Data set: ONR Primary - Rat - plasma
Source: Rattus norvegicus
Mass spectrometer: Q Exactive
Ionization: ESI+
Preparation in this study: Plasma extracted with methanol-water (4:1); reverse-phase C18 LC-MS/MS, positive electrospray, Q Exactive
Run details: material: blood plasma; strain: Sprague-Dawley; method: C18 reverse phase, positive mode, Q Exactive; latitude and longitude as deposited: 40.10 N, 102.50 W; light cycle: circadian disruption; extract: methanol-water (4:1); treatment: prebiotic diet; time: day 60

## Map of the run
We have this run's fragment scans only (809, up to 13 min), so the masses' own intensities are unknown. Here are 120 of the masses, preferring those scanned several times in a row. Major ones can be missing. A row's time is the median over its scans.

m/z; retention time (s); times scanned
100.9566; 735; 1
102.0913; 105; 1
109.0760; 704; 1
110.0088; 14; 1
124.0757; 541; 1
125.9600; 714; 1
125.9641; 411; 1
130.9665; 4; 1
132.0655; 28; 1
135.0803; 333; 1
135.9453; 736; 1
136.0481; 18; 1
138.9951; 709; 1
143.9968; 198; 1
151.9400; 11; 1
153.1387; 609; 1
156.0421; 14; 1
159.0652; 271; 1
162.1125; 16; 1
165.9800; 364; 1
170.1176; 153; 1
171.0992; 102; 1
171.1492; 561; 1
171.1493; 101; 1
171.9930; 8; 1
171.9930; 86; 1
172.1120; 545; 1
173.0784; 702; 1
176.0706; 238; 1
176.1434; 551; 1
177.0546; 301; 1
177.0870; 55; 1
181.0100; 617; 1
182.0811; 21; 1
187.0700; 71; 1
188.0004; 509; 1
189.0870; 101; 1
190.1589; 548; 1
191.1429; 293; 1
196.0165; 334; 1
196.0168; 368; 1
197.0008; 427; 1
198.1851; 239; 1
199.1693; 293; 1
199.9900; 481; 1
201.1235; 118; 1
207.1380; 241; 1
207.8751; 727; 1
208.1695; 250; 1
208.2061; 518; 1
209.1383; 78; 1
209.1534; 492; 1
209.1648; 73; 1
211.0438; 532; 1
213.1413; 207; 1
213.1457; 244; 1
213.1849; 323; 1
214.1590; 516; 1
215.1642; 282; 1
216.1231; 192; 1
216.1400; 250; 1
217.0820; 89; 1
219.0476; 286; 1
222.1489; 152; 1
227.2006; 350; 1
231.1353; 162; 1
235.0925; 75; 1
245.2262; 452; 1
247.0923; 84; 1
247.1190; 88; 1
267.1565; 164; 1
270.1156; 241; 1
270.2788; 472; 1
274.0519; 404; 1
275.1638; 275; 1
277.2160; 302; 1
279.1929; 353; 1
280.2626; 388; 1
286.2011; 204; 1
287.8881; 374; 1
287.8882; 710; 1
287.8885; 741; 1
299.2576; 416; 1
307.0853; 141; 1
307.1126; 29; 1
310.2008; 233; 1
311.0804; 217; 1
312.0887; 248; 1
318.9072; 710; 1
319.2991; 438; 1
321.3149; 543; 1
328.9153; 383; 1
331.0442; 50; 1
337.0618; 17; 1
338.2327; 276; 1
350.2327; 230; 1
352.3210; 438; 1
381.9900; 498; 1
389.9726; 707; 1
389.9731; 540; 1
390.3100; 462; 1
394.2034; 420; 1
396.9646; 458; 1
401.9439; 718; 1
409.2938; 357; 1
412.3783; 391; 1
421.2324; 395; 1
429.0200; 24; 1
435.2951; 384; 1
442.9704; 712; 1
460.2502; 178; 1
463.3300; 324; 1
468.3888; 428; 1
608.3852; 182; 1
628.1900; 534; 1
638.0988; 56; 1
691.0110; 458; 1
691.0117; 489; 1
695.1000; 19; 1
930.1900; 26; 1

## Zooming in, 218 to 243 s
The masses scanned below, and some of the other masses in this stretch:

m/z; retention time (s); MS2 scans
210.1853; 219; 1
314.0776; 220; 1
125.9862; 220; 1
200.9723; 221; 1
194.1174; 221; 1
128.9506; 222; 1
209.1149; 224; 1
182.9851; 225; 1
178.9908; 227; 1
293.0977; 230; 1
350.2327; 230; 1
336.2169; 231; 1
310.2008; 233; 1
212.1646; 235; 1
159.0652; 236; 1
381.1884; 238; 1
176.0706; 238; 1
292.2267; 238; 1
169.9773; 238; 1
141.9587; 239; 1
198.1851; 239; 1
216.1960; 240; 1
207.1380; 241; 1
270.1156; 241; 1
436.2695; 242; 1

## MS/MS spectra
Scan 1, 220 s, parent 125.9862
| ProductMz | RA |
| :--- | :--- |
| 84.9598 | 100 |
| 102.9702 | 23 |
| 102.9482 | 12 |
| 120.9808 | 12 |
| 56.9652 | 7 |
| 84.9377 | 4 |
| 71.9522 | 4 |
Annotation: Reads as inorganic or metal-containing ion.

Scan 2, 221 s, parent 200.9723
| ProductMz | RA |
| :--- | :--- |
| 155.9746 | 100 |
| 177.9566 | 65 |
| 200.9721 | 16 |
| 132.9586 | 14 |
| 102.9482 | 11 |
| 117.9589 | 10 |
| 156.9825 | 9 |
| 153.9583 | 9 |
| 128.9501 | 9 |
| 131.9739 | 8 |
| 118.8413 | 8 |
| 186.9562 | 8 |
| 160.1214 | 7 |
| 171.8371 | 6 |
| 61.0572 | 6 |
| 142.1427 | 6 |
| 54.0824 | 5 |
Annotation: Reads as inorganic or metal-containing ion.

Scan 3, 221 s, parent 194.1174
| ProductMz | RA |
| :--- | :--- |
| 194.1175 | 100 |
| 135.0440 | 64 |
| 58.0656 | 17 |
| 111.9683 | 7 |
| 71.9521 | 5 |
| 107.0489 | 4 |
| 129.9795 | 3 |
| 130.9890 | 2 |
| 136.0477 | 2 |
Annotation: Mass differences fit C3H9N to 135.0440. Ion C11H16NO2+, likely [M]+ of C11H16NO2; structure open. A better scan would help confirm this.
Candidates for C11H16NO2 [M]+, with the chance of each: (4-carboxyphenyl)methyl-trimethylazanium, C[N+](C)(C)Cc1ccc(C(=O)O)cc1 (0.43); (3-carboxyphenyl)methyl-trimethylazanium, C[N+](C)(C)Cc1cccc(C(=O)O)c1 (0.03); none of these (0.54)

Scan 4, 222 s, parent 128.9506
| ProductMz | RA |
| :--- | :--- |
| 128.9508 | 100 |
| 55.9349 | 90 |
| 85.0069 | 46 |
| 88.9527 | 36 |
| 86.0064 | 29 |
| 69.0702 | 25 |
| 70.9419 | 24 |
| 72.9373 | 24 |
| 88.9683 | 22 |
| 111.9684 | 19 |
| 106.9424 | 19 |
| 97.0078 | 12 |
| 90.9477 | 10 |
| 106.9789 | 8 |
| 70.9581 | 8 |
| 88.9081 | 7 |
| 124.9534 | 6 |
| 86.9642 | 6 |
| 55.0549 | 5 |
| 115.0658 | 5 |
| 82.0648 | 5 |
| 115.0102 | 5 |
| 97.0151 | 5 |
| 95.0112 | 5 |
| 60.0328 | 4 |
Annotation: Reads as inorganic or metal-containing ion.

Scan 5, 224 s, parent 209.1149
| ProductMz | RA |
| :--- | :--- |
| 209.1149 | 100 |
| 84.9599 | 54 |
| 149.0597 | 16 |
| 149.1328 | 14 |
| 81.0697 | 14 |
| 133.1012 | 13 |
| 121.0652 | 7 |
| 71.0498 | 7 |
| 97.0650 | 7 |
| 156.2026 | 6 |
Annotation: Ion formula probably C10H18NaO3+. The call may need more than this one scan.

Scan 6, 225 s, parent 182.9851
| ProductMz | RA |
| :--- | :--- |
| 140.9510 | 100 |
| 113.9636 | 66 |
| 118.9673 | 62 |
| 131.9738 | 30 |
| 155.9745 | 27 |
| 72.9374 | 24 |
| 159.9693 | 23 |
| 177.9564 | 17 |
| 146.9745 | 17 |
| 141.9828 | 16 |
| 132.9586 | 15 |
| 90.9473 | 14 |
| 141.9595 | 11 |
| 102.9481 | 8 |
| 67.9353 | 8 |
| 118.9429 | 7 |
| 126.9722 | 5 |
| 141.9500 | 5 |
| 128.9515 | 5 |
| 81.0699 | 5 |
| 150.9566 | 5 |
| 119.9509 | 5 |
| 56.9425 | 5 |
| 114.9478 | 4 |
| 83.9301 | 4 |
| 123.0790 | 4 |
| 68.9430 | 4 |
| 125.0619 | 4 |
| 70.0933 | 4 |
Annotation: Reads as inorganic or metal-containing ion.

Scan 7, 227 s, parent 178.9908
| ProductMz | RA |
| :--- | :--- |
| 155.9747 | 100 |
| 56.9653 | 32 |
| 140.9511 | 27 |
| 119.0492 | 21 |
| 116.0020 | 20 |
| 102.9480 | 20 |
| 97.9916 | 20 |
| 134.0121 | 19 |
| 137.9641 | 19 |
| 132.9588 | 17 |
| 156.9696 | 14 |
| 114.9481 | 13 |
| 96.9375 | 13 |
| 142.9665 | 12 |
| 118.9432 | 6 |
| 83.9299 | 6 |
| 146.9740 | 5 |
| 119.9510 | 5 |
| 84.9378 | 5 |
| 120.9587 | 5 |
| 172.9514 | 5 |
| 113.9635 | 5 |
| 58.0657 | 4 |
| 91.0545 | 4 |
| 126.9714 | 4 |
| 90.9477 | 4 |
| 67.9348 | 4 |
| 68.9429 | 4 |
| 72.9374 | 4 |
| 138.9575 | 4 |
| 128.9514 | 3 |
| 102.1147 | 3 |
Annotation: Reads as inorganic or metal-containing ion.

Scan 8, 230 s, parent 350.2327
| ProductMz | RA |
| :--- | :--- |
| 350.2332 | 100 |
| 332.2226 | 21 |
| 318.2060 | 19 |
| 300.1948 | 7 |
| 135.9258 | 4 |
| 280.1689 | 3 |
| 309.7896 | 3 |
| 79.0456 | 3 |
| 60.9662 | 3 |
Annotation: Mass differences fit H2O to 332.2226, CH4O to 318.2060. Ion C20H32NO4+, likely [M+H]+ of C20H31NO4; structure open.

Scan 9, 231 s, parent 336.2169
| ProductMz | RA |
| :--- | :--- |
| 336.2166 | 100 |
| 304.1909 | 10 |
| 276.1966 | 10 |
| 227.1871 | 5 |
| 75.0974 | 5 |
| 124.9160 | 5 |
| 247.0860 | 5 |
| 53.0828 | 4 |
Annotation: Mass differences fit CH4O to 304.1909, C2H4O2 to 276.1966. Ion formula probably C19H30NO4+.
Candidates for C19H29NO4 [M+H]+, with the chance of each: methyl 12-(4-hydroxyanilino)-12-oxododecanoate, COC(=O)CCCCCCCCCCC(=O)Nc1ccc(O)cc1 (0.11); CCCC(=O)C1=C(N2CCCCC2)CC(C)(C)C(C(=O)OC)C1=O (0.04); C=C(CCOC(C)=O)C(=O)NCC1(OC)C2CC3CC(C2)CC1C3 (0.03); none of these (0.82)

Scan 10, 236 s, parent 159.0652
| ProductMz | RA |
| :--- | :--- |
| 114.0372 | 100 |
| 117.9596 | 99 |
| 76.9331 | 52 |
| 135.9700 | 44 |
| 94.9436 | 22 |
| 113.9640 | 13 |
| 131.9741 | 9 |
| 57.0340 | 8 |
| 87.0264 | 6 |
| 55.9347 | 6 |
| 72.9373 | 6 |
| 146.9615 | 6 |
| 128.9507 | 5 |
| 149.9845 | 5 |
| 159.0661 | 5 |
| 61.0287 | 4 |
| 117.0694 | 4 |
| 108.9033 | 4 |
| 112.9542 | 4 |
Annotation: Ion formula probably C7H11O4+. A better scan would help confirm this. Much of the strong signal is not assigned to this ion.

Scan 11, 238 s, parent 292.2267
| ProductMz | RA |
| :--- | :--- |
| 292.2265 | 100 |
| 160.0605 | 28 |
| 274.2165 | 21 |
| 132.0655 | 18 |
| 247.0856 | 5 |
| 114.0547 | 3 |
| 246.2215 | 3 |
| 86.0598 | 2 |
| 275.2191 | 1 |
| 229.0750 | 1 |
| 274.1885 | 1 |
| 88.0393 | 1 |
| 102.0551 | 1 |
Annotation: Mass differences fit H2O to 274.2165. Ion formula probably C18H30NO2+.

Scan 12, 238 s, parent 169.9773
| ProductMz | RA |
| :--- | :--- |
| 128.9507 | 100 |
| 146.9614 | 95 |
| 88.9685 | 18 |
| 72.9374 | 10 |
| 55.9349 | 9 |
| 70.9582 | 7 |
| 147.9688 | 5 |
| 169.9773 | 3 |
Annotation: Reads as inorganic or metal-containing ion.

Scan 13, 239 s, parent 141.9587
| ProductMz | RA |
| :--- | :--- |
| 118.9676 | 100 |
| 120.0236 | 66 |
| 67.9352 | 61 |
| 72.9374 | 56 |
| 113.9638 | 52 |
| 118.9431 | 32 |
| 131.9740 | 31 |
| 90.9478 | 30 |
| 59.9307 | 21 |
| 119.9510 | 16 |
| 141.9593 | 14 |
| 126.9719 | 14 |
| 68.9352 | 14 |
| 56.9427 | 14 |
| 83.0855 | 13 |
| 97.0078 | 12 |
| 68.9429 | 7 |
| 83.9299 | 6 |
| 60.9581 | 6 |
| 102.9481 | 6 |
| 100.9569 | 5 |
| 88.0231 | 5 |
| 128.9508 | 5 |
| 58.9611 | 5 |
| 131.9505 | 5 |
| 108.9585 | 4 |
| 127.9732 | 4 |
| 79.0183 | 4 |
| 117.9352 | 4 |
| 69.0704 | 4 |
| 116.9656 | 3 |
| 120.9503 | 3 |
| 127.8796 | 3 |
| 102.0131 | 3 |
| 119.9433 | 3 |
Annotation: Reads as inorganic or metal-containing ion.

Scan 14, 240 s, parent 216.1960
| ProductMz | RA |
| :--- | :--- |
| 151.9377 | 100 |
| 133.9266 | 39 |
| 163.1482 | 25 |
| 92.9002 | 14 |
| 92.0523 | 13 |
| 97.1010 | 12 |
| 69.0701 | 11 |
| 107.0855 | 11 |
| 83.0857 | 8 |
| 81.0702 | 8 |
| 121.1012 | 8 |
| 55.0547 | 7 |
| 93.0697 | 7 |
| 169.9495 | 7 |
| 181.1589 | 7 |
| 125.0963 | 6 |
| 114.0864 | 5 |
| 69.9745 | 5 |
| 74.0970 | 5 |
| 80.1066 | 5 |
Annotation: Composition C12H26NO2+; not identified further. Another ion of the same compound would help confirm this. Much of the strong signal is not assigned to this ion.

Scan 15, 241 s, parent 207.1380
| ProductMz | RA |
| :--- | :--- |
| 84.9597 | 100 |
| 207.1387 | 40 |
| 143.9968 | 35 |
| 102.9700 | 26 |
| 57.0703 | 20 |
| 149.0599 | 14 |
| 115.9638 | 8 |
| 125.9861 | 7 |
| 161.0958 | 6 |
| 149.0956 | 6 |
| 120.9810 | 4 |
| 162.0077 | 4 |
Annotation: Composition C13H19O2+; not identified further. Another ion of the same compound would help confirm this. Much of the strong signal is not assigned to this ion.

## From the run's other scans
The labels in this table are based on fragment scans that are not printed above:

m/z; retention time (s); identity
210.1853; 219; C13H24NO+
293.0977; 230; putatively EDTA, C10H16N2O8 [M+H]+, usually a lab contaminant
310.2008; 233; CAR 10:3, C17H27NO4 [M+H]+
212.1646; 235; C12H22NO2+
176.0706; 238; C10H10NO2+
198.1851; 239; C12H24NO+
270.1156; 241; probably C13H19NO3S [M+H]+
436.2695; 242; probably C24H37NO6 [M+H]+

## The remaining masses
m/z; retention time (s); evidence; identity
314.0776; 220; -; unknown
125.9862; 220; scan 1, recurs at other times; probably an inorganic or metal-containing ion (perhaps background, or a peak's tail)
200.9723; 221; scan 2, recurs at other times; probably an inorganic or metal-containing ion (perhaps background, or a peak's tail)
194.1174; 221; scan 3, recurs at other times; probably C11H16NO2 [M]+ (perhaps background, or a peak's tail)
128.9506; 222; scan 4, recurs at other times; probably an inorganic or metal-containing ion (perhaps background, or a peak's tail)
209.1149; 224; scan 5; tentatively C10H18NaO3+
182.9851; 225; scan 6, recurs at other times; probably an inorganic or metal-containing ion (perhaps background, or a peak's tail)
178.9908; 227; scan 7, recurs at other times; probably an inorganic or metal-containing ion (perhaps background, or a peak's tail)
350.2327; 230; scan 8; probably C20H31NO4 [M+H]+
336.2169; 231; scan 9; tentatively C19H30NO4+
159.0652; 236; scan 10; tentatively C7H11O4+ (the spectrum may be mixed)
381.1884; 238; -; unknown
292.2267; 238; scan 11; tentatively C18H30NO2+
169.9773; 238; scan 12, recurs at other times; probably an inorganic or metal-containing ion (perhaps background, or a peak's tail)
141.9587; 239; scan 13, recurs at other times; probably an inorganic or metal-containing ion (perhaps background, or a peak's tail)
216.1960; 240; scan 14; probably C12H26NO2+ (the spectrum may be mixed)
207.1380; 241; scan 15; probably C13H19O2+ (the spectrum may be mixed)